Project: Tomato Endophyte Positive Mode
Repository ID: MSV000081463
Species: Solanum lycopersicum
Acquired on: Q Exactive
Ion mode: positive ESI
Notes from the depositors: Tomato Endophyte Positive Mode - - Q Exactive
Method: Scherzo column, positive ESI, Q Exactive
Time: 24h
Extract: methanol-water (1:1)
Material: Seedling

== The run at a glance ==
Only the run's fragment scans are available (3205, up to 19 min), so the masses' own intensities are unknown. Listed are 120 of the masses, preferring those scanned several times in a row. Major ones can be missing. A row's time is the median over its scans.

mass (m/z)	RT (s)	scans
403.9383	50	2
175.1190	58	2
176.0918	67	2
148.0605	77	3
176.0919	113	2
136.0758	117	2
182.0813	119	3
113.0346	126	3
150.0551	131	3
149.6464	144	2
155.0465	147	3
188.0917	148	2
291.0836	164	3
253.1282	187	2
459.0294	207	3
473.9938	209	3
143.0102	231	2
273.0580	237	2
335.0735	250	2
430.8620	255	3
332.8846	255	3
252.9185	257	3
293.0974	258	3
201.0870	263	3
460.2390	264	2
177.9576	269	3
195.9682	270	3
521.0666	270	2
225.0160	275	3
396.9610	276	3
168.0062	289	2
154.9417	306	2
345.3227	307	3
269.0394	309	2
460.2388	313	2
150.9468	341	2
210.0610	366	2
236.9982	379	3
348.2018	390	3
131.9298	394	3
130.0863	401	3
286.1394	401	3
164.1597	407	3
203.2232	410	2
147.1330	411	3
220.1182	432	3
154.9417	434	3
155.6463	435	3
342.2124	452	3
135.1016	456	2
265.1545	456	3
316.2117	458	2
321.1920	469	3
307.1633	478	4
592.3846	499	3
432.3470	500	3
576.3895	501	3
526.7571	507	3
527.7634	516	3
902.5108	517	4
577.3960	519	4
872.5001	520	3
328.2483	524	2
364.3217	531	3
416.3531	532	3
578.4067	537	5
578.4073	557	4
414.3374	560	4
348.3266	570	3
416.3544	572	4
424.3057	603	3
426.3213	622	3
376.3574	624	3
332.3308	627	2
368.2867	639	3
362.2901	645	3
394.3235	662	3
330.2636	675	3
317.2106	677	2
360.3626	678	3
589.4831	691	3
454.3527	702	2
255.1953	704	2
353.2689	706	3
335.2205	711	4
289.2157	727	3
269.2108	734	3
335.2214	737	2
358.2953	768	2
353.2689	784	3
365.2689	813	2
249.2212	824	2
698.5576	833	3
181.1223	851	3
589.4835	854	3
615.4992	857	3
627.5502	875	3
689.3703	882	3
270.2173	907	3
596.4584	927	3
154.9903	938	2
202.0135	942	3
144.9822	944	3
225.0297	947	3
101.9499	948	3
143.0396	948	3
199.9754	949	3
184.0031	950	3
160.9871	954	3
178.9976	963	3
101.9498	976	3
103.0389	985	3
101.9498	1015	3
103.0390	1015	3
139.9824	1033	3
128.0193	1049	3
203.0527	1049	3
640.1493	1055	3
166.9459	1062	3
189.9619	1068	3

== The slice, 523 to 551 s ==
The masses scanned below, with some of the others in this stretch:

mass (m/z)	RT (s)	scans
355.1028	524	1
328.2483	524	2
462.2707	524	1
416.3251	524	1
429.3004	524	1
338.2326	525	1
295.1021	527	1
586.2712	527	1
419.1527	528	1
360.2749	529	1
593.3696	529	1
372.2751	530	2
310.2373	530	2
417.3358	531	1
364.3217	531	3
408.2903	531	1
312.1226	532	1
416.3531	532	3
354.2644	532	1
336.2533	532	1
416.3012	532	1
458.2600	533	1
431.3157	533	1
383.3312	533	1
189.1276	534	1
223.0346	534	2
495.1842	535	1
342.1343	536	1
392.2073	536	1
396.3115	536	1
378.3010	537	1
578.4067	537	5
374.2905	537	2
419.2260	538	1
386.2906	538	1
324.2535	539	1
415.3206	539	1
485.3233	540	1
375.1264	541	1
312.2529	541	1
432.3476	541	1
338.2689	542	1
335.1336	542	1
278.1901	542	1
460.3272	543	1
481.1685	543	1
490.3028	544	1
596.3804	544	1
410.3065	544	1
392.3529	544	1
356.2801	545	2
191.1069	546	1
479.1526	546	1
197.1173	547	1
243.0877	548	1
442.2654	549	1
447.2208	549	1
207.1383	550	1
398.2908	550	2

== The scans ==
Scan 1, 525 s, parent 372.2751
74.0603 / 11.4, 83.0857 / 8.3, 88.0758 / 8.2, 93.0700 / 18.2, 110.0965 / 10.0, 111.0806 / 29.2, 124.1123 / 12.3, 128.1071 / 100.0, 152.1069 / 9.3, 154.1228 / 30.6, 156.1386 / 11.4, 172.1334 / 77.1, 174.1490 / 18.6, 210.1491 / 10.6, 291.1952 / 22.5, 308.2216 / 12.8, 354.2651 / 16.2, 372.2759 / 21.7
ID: Ion C20H38NO5+, likely [M+H]+ of C20H37NO5; structure open.
Annotated peaks: 74.0603 = C3H8NO+; 83.0857 = C6H11+; 88.0758 = C4H10NO+; 93.0700 = C7H9+; 110.0965 = C7H12N+; 111.0806 = C7H11O+; 124.1123 = C8H14N+; 128.1071 = C7H14NO+; 152.1069 = C9H14NO+; 154.1228 = C9H16NO+; 156.1386 = C9H18NO+; 172.1334 = C9H18NO2+; 174.1490 = C9H20NO2+; 210.1491 = C12H20NO2+; 291.1952 = C18H27O3+; 308.2216 = C18H30NO3+; 354.2651 = C20H36NO4+ loss of H2O; 372.2759 = C20H38NO5+ precursor

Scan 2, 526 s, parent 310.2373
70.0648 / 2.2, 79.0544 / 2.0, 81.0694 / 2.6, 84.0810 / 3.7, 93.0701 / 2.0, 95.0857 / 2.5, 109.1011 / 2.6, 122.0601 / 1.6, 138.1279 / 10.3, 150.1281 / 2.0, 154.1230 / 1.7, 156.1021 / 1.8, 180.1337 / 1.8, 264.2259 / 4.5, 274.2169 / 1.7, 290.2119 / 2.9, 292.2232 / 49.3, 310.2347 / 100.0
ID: Fragments with one fitting formula: 138.1279 C9H16N+, 109.1011 C8H13+, 95.0857 C7H11+, 84.0810 C5H10N+, 81.0694 C6H9+.

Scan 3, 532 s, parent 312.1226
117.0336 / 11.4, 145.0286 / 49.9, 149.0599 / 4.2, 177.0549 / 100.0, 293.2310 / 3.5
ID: Ion formula C18H18NO4+; adduct and structure open.
Annotated peaks: 117.0336 = C8H5O+; 145.0286 = C9H5O2+; 149.0599 = C9H9O2+; 177.0549 = C10H9O3+

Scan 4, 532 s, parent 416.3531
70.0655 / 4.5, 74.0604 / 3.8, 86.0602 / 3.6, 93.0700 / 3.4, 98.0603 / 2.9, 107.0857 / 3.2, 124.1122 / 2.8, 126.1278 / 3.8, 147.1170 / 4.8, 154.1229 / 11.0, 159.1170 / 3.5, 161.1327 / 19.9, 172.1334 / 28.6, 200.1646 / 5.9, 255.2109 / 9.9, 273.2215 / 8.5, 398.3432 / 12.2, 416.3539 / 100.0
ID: Likely Tomatidine, CC1CCC2(NC1)OC1CC3C4CCC5CC(O)CCC5(C)C4CCC3(C)C1C2C (C27H45NO2, [M+H]+). Class: Steroids and steroid derivatives.
Candidates for C27H45NO2 [M+H]+, with the chance of each: Tomatidine, CC1CCC2(NC1)OC1CC3C4CCC5CC(O)CCC5(C)C4CCC3(C)C1C2C (0.85); none of these (0.15)
Annotated peaks: 70.0655 = C4H8N+; 74.0604 = C3H8NO+; 86.0602 = C4H8NO+; 93.0700 = C7H9+; 98.0603 = C5H8NO+; 107.0857 = C8H11+; 124.1122 = C8H14N+; 126.1278 = C8H16N+; 147.1170 = C11H15+; 154.1229 = C9H16NO+; 159.1170 = C12H15+; 161.1327 = C12H17+; 172.1334 = C9H18NO2+; 200.1646 = C11H22NO2+; 255.2109 = C19H27+; 273.2215 = C19H29O+; 398.3432 = C27H44NO+ loss of H2O; 416.3539 = C27H46NO2+ precursor

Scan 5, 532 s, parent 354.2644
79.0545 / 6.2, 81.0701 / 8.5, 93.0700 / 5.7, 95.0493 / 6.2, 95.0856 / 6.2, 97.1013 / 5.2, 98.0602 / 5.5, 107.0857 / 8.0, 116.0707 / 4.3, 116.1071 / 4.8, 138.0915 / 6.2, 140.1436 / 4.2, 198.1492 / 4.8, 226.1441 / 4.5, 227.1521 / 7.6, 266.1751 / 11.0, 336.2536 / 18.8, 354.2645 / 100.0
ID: Appears at about the same time as scan 1, and the two masses fit one molecule, C20H37NO5, as [M+H]+ there and [M+H-H2O]+ here. The ion is then C20H36NO4+.
Annotated peaks: 79.0545 = C6H7+; 81.0701 = C6H9+; 93.0700 = C7H9+; 95.0493 = C6H7O+; 95.0856 = C7H11+; 97.1013 = C7H13+; 98.0602 = C5H8NO+; 107.0857 = C8H11+; 116.0707 = C5H10NO2+; 116.1071 = C6H14NO+; 138.0915 = C8H12NO+; 140.1436 = C9H18N+; 198.1492 = C11H20NO2+; 226.1441 = C12H20NO3+; 266.1751 = C15H24NO3+ loss of C5H12O; 336.2536 = C20H34NO3+ loss of H2O; 354.2645 = C20H36NO4+ precursor

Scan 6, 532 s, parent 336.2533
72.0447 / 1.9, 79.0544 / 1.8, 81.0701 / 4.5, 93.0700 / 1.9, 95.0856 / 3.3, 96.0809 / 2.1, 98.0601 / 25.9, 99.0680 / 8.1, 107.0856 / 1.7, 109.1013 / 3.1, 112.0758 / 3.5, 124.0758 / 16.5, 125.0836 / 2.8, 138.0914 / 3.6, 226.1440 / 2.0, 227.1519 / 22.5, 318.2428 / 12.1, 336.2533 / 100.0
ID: Ion formula C20H34NO3+; adduct and structure open.
Annotated peaks: 72.0447 = C3H6NO+; 79.0544 = C6H7+; 81.0701 = C6H9+; 93.0700 = C7H9+; 95.0856 = C7H11+; 96.0809 = C6H10N+; 98.0601 = C5H8NO+; 107.0856 = C8H11+; 109.1013 = C8H13+; 112.0758 = C6H10NO+; 124.0758 = C7H10NO+; 138.0914 = C8H12NO+; 226.1440 = C12H20NO3+; 318.2428 = C20H32NO2+ loss of H2O; 336.2533 = C20H34NO3+ precursor

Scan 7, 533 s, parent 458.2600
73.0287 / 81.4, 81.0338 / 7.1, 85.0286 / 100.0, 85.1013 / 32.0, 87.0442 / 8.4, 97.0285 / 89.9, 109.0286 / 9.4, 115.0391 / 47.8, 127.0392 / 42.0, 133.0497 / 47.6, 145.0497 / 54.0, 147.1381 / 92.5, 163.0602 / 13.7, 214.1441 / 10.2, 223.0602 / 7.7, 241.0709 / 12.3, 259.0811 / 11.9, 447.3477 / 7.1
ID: Ion C19H40NO11+, likely [M+NH4]+ of C19H36O11; structure open. Class: Organooxygen compounds.
Candidates for C19H36O11 [M+NH4]+, with the chance of each: CCCCCCOCCOC1OC(COC2OCC(O)C(O)C2O)C(O)C(O)C1O (in silico) (0.10); none of these (0.90)
Annotated peaks: 73.0287 = C3H5O2+; 81.0338 = C5H5O+; 85.0286 = C4H5O2+; 85.1013 = C6H13+; 87.0442 = C4H7O2+; 97.0285 = C5H5O2+; 109.0286 = C6H5O2+; 115.0391 = C5H7O3+; 127.0392 = C6H7O3+; 133.0497 = C5H9O4+; 145.0497 = C6H9O4+; 147.1381 = C8H19O2+; 163.0602 = C6H11O5+; 214.1441 = C11H20NO3+; 223.0602 = C11H11O5+; 241.0709 = C11H13O6+

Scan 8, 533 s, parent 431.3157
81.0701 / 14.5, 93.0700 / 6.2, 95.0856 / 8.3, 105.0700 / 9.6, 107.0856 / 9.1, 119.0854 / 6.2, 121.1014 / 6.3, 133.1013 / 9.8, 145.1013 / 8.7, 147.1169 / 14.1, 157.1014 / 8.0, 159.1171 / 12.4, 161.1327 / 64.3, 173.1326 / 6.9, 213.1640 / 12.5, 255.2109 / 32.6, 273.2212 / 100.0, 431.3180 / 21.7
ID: Ion formula C27H43O4+; adduct and structure open.
Annotated peaks: 81.0701 = C6H9+; 93.0700 = C7H9+; 95.0856 = C7H11+; 105.0700 = C8H9+; 107.0856 = C8H11+; 119.0854 = C9H11+; 121.1014 = C9H13+; 133.1013 = C10H13+; 145.1013 = C11H13+; 147.1169 = C11H15+; 157.1014 = C12H13+; 159.1171 = C12H15+; 161.1327 = C12H17+; 173.1326 = C13H17+; 213.1640 = C16H21+; 255.2109 = C19H27+; 273.2212 = C19H29O+; 431.3180 = C27H43O4+ precursor

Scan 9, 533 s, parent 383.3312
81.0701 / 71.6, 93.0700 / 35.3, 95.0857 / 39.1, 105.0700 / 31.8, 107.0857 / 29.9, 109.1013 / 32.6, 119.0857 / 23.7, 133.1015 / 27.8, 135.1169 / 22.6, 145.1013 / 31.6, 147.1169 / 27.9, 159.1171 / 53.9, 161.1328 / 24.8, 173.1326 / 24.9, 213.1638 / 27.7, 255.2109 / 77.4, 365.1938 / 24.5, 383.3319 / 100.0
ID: Precursor ion composition C27H43O+; no structure assigned.
Annotated peaks: 81.0701 = C6H9+; 93.0700 = C7H9+; 95.0857 = C7H11+; 105.0700 = C8H9+; 107.0857 = C8H11+; 109.1013 = C8H13+; 119.0857 = C9H11+; 133.1015 = C10H13+; 135.1169 = C10H15+; 145.1013 = C11H13+; 147.1169 = C11H15+; 159.1171 = C12H15+; 161.1328 = C12H17+; 173.1326 = C13H17+; 213.1638 = C16H21+; 255.2109 = C19H27+; 383.3319 = C27H43O+ precursor

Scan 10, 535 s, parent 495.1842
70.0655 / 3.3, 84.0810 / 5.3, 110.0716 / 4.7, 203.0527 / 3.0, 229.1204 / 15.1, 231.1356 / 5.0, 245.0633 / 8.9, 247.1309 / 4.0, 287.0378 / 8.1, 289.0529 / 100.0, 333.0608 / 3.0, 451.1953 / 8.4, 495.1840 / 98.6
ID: Ion C22H32NaO11+, likely [M+Na]+ of C22H32O11; structure open.
Annotated peaks: 229.1204 = C13H18NaO2+; 231.1356 = C13H20NaO2+; 245.0633 = C8H14NaO7+; 287.0378 = C9H12NaO9+; 289.0529 = C9H14NaO9+; 451.1953 = C21H32NaO9+ loss of CO2; 495.1840 = C22H32NaO11+ precursor

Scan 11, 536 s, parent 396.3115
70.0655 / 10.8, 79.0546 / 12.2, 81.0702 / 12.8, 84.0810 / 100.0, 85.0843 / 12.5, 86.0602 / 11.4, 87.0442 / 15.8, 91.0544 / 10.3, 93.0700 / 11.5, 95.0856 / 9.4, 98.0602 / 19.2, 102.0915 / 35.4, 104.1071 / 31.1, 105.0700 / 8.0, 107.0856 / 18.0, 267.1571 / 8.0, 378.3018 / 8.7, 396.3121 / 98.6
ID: Best ion formula, uncertain: C23H42NO4+. This ion alone may not settle the call.
Annotated peaks: 70.0655 = C4H8N+; 79.0546 = C6H7+; 81.0702 = C6H9+; 84.0810 = C5H10N+; 86.0602 = C4H8NO+; 87.0442 = C4H7O2+; 91.0544 = C7H7+; 93.0700 = C7H9+; 95.0856 = C7H11+; 98.0602 = C5H8NO+; 102.0915 = C5H12NO+; 104.1071 = C5H14NO+; 105.0700 = C8H9+; 107.0856 = C8H11+; 378.3018 = C23H40NO3+ loss of H2O; 396.3121 = C23H42NO4+ precursor

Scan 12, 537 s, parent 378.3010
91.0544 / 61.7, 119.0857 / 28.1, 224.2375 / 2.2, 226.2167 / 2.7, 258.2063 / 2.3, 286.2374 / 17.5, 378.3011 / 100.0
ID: Ion formula C23H40NO3+; adduct and structure open.
Annotated peaks: 91.0544 = C7H7+; 119.0857 = C9H11+; 226.2167 = C14H28NO+; 286.2374 = C16H32NO3+ loss of C7H8; 378.3011 = C23H40NO3+ precursor

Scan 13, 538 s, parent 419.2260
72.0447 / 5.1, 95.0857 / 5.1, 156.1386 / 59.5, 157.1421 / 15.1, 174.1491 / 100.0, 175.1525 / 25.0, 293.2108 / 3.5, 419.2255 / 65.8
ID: Fragments with one fitting formula: 174.1491 C9H20NO2+, 156.1386 C9H18NO+, 95.0857 C7H11+, 72.0447 C3H6NO+.

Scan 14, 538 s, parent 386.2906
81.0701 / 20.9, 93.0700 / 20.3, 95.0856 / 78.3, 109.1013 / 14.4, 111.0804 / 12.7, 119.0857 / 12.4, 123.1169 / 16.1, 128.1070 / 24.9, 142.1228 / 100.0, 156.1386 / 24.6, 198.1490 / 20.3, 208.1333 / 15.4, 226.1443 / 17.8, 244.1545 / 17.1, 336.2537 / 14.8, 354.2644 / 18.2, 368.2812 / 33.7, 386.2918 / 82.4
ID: Best ion formula, uncertain: C21H40NO5+.
Annotated peaks: 81.0701 = C6H9+; 93.0700 = C7H9+; 95.0856 = C7H11+; 109.1013 = C8H13+; 111.0804 = C7H11O+; 119.0857 = C9H11+; 123.1169 = C9H15+; 128.1070 = C7H14NO+; 142.1228 = C8H16NO+; 156.1386 = C9H18NO+; 198.1490 = C11H20NO2+; 208.1333 = C12H18NO2+; 226.1443 = C12H20NO3+; 244.1545 = C12H22NO4+; 336.2537 = C20H34NO3+; 354.2644 = C20H36NO4+ loss of CH4O; 368.2812 = C21H38NO4+ loss of H2O; 386.2918 = C21H40NO5+ precursor

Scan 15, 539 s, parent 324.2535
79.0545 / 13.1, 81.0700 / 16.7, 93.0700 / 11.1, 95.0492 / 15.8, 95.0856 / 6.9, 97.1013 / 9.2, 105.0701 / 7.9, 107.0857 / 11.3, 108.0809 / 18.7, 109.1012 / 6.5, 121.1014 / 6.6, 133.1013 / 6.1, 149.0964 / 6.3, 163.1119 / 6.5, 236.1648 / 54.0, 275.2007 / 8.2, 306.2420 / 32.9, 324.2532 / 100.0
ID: Ion formula C19H34NO3+; adduct and structure open.
Annotated peaks: 79.0545 = C6H7+; 81.0700 = C6H9+; 93.0700 = C7H9+; 95.0492 = C6H7O+; 95.0856 = C7H11+; 97.1013 = C7H13+; 105.0701 = C8H9+; 107.0857 = C8H11+; 108.0809 = C7H10N+; 109.1012 = C8H13+; 121.1014 = C9H13+; 133.1013 = C10H13+; 149.0964 = C10H13O+; 163.1119 = C11H15O+; 236.1648 = C14H22NO2+ loss of C5H12O; 275.2007 = C18H27O2+; 306.2420 = C19H32NO2+ loss of H2O; 324.2532 = C19H34NO3+ precursor

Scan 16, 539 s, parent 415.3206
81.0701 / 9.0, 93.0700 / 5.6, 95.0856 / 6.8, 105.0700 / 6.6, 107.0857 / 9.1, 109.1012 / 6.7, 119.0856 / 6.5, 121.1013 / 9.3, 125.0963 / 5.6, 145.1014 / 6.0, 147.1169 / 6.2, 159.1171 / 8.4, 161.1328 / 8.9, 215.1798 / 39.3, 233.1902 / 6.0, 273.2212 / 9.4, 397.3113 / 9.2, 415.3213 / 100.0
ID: Ion formula C27H43O3+; adduct and structure open.
Annotated peaks: 81.0701 = C6H9+; 93.0700 = C7H9+; 95.0856 = C7H11+; 105.0700 = C8H9+; 107.0857 = C8H11+; 109.1012 = C8H13+; 119.0856 = C9H11+; 121.1013 = C9H13+; 125.0963 = C8H13O+; 145.1014 = C11H13+; 147.1169 = C11H15+; 159.1171 = C12H15+; 161.1328 = C12H17+; 215.1798 = C16H23+; 233.1902 = C16H25O+; 273.2212 = C19H29O+; 397.3113 = C27H41O2+ loss of H2O; 415.3213 = C27H43O3+ precursor

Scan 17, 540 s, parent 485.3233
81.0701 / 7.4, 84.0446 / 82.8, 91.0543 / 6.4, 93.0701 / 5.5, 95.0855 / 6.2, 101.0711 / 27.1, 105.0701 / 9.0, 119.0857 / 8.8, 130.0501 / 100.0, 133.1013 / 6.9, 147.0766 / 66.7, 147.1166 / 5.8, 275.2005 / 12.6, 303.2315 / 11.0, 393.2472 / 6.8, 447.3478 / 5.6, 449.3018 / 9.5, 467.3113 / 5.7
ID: Ion C25H45N2O7+, likely [M+H]+ of C25H44N2O7; structure open. Class: Carboxylic acids and derivatives.
Annotated peaks: 81.0701 = C6H9+; 84.0446 = C4H6NO+; 91.0543 = C7H7+; 93.0701 = C7H9+; 95.0855 = C7H11+; 101.0711 = C4H9N2O+; 105.0701 = C8H9+; 119.0857 = C9H11+; 130.0501 = C5H8NO3+; 133.1013 = C10H13+; 147.0766 = C5H11N2O3+; 147.1166 = C11H15+; 275.2005 = C18H27O2+; 303.2315 = C20H31O2+; 449.3018 = C25H41N2O5+ loss of 2 H2O; 467.3113 = C25H43N2O6+ loss of H2O

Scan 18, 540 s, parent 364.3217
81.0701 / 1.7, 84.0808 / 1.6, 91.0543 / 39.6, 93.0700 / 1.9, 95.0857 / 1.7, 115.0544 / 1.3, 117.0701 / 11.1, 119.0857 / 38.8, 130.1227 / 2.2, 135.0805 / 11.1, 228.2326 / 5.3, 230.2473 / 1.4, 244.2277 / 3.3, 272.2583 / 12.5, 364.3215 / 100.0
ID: Ion formula C23H42NO2+; adduct and structure open. Class: Benzene and substituted derivatives.
Annotated peaks: 81.0701 = C6H9+; 84.0808 = C5H10N+; 91.0543 = C7H7+; 93.0700 = C7H9+; 95.0857 = C7H11+; 117.0701 = C9H9+; 119.0857 = C9H11+; 130.1227 = C7H16NO+; 135.0805 = C9H11O+; 228.2326 = C14H30NO+; 244.2277 = C14H30NO2+; 272.2583 = C16H34NO2+ loss of C7H8; 364.3215 = C23H42NO2+ precursor

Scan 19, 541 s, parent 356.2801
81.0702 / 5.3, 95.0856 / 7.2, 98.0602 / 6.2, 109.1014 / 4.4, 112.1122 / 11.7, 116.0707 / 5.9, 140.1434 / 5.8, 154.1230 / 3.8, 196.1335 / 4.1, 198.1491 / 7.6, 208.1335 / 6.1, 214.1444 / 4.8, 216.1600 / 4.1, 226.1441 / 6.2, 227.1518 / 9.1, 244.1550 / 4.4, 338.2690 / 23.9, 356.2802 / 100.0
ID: Best ion formula, uncertain: C20H38NO4+.
Annotated peaks: 81.0702 = C6H9+; 95.0856 = C7H11+; 98.0602 = C5H8NO+; 109.1014 = C8H13+; 112.1122 = C7H14N+; 116.0707 = C5H10NO2+; 140.1434 = C9H18N+; 154.1230 = C9H16NO+; 196.1335 = C11H18NO2+; 198.1491 = C11H20NO2+; 214.1444 = C11H20NO3+; 216.1600 = C11H22NO3+; 226.1441 = C12H20NO3+; 244.1550 = C12H22NO4+; 338.2690 = C20H36NO3+ loss of H2O; 356.2802 = C20H38NO4+ precursor

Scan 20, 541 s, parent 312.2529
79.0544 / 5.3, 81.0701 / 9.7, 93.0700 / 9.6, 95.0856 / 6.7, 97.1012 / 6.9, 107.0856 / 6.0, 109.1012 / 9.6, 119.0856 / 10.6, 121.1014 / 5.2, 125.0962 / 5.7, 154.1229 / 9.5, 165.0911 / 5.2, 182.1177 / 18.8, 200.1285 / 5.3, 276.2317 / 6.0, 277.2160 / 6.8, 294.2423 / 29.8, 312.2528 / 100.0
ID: Ion formula C18H34NO3+; adduct and structure open.
Annotated peaks: 79.0544 = C6H7+; 81.0701 = C6H9+; 93.0700 = C7H9+; 95.0856 = C7H11+; 97.1012 = C7H13+; 107.0856 = C8H11+; 109.1012 = C8H13+; 119.0856 = C9H11+; 121.1014 = C9H13+; 125.0962 = C8H13O+; 154.1229 = C9H16NO+; 165.0911 = C10H13O2+; 182.1177 = C10H16NO2+; 200.1285 = C10H18NO3+; 276.2317 = C18H30NO+ loss of 2 H2O; 277.2160 = C18H29O2+ loss of H2O + NH3; 294.2423 = C18H32NO2+ loss of H2O; 312.2528 = C18H34NO3+ precursor

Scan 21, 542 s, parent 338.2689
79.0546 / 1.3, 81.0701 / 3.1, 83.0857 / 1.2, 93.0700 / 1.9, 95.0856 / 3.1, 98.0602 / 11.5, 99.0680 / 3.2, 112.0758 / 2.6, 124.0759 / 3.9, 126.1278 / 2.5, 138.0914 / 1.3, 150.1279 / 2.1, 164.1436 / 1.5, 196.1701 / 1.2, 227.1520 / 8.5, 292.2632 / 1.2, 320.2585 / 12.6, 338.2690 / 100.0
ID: Ion formula C20H36NO3+; adduct and structure open.
Annotated peaks: 79.0546 = C6H7+; 81.0701 = C6H9+; 83.0857 = C6H11+; 93.0700 = C7H9+; 95.0856 = C7H11+; 98.0602 = C5H8NO+; 112.0758 = C6H10NO+; 124.0759 = C7H10NO+; 126.1278 = C8H16N+; 138.0914 = C8H12NO+; 150.1279 = C10H16N+; 164.1436 = C11H18N+; 196.1701 = C12H22NO+; 292.2632 = C19H34NO+ loss of CH2O2; 320.2585 = C20H34NO2+ loss of H2O; 338.2690 = C20H36NO3+ precursor

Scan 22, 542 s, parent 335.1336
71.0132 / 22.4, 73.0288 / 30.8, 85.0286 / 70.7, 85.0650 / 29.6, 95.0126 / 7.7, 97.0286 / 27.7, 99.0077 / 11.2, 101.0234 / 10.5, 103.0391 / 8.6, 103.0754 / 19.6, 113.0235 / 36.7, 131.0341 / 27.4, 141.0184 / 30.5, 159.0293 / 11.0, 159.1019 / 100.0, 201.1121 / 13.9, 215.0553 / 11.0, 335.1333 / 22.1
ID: Ion formula C14H23O9+; adduct and structure open.
Annotated peaks: 71.0132 = C3H3O2+; 73.0288 = C3H5O2+; 85.0286 = C4H5O2+; 85.0650 = C5H9O+; 95.0126 = C5H3O2+; 97.0286 = C5H5O2+; 99.0077 = C4H3O3+; 101.0234 = C4H5O3+; 103.0391 = C4H7O3+; 103.0754 = C5H11O2+; 113.0235 = C5H5O3+; 131.0341 = C5H7O4+; 141.0184 = C6H5O4+; 159.0293 = C6H7O5+; 159.1019 = C8H15O3+; 201.1121 = C10H17O4+; 215.0553 = C9H11O6+; 335.1333 = C14H23O9+ precursor

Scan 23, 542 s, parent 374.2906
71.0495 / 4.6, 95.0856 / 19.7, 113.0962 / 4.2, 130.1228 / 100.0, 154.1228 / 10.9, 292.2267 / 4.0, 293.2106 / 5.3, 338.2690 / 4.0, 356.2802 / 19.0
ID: Ion C20H40NO5+, likely [M+H]+ of C20H39NO5; structure open.
Annotated peaks: 71.0495 = C4H7O+; 95.0856 = C7H11+; 113.0962 = C7H13O+; 130.1228 = C7H16NO+; 154.1228 = C9H16NO+; 293.2106 = C18H29O3+; 356.2802 = C20H38NO4+ loss of H2O

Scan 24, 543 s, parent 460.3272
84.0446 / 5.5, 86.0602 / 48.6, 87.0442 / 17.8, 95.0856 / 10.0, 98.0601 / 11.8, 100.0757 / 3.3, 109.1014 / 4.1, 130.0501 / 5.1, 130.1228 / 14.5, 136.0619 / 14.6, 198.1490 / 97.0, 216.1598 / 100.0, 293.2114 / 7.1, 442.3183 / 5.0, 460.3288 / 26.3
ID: Best ion formula, uncertain: C24H46NO7+.
Annotated peaks: 84.0446 = C4H6NO+; 86.0602 = C4H8NO+; 87.0442 = C4H7O2+; 95.0856 = C7H11+; 98.0601 = C5H8NO+; 109.1014 = C8H13+; 130.0501 = C5H8NO3+; 130.1228 = C7H16NO+; 198.1490 = C11H20NO2+; 216.1598 = C11H22NO3+; 442.3183 = C24H44NO6+ loss of H2O; 460.3288 = C24H46NO7+ precursor

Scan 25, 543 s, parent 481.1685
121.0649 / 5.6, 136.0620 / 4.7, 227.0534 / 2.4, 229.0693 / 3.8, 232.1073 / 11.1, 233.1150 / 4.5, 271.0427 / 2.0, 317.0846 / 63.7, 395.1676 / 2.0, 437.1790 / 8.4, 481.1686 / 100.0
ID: Ion C21H30NaO11+, likely [M+Na]+ of C21H30O11; structure open.
Annotated peaks: 121.0649 = C8H9O+; 229.0693 = C8H14NaO6+; 232.1073 = C12H17NaO3+•; 233.1150 = C12H18NaO3+; 317.0846 = C11H18NaO9+; 437.1790 = C20H30NaO9+ loss of CO2; 481.1686 = C21H30NaO11+ precursor

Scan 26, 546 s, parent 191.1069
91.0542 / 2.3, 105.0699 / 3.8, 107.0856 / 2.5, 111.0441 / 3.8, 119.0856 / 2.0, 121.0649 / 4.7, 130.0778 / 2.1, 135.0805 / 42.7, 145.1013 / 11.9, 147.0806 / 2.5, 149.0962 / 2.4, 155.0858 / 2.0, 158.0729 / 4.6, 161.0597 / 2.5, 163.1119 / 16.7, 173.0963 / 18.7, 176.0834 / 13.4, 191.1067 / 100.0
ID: Ion C12H15O2+, likely [M+H]+ of C12H14O2; structure open.
Annotated peaks: 91.0542 = C7H7+; 105.0699 = C8H9+ loss of C4H6O2; 107.0856 = C8H11+ loss of C4H4O2; 111.0441 = C6H7O2+ loss of C6H8; 119.0856 = C9H11+ loss of C3H4O2; 121.0649 = C8H9O+ loss of C4H6O; 135.0805 = C9H11O+ loss of C3H4O; 145.1013 = C11H13+ loss of CH2O2; 147.0806 = C10H11O+ loss of C2H4O; 149.0962 = C10H13O+ loss of C2H2O; 155.0858 = C12H11+ loss of 2 H2O; 158.0729 = C11H10O+•; 161.0597 = C10H9O2+ loss of C2H6; 163.1119 = C11H15O+ loss of CO; 173.0963 = C12H13O+ loss of H2O; 176.0834 = C11H12O2+•; 191.1067 = C12H15O2+ precursor

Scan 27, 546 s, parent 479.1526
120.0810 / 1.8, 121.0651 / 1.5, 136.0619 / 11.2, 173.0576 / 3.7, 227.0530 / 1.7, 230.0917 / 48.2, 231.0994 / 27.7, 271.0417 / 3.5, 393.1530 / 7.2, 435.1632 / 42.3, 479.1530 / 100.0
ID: Ion C21H28NaO11+, likely [M+Na]+ of C21H28O11; structure open.
Annotated peaks: 173.0576 = C9H10NaO2+; 230.0917 = C12H15NaO3+•; 231.0994 = C12H16NaO3+; 271.0417 = C9H12NaO8+; 393.1530 = C18H26NaO8+ loss of C3H2O3; 435.1632 = C20H28NaO9+ loss of CO2; 479.1530 = C21H28NaO11+ precursor

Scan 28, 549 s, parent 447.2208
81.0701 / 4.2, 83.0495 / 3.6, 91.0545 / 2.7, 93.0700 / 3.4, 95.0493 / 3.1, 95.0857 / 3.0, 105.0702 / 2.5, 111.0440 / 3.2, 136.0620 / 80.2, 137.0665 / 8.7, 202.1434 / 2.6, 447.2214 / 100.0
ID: Ion formula C19H36NaO10+; adduct and structure open. This ion alone may not settle the call.

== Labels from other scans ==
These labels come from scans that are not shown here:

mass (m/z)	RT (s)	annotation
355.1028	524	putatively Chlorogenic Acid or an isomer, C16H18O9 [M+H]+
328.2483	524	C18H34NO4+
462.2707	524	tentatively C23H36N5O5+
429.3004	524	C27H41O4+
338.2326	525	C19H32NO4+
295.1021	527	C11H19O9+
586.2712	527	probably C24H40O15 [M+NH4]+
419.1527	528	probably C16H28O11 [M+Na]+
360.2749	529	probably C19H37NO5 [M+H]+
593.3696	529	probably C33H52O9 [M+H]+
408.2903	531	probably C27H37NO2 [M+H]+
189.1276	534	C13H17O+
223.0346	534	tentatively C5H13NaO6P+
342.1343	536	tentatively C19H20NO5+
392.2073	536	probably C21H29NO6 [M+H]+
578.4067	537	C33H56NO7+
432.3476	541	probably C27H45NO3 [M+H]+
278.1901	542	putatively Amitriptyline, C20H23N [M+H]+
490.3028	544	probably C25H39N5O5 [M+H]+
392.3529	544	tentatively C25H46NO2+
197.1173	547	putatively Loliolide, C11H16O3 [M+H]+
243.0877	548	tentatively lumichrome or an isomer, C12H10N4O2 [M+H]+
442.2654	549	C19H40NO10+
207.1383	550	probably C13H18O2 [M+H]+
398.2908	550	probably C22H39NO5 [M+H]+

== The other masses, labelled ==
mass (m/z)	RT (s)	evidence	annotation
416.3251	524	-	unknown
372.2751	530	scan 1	probably C20H37NO5 [M+H]+
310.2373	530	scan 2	unknown
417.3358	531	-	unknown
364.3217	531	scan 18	C23H42NO2+
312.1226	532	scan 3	C18H18NO4+
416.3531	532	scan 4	likely Tomatidine, C27H45NO2 [M+H]+
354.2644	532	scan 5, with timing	probably [M+H-H2O]+ of the molecule that gives 372.2751 (C20H37NO5)
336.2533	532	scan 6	C20H34NO3+
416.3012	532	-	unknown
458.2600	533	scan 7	probably C19H36O11 [M+NH4]+
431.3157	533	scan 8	C27H43O4+
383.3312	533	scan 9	C27H43O+
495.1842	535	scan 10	probably C22H32O11 [M+Na]+
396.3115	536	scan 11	tentatively C23H42NO4+
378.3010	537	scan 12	C23H40NO3+
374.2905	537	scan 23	probably C20H39NO5 [M+H]+
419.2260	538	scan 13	unknown
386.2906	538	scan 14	tentatively C21H40NO5+
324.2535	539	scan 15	C19H34NO3+
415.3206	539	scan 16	C27H43O3+
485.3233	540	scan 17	probably C25H44N2O7 [M+H]+
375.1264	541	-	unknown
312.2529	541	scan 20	C18H34NO3+
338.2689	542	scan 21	C20H36NO3+
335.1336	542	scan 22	C14H23O9+
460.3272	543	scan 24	tentatively C24H46NO7+
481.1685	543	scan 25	probably C21H30O11 [M+Na]+
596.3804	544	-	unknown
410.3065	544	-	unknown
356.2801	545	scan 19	tentatively C20H38NO4+
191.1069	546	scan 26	probably C12H14O2 [M+H]+
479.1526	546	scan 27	probably C21H28O11 [M+Na]+
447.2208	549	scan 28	probably C19H36NaO10+

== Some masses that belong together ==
- At 530 s, 2 masses probably come from one molecule, C20H37NO5: 372.2751 [M+H]+ and 354.2644 [M+H-H2O]+.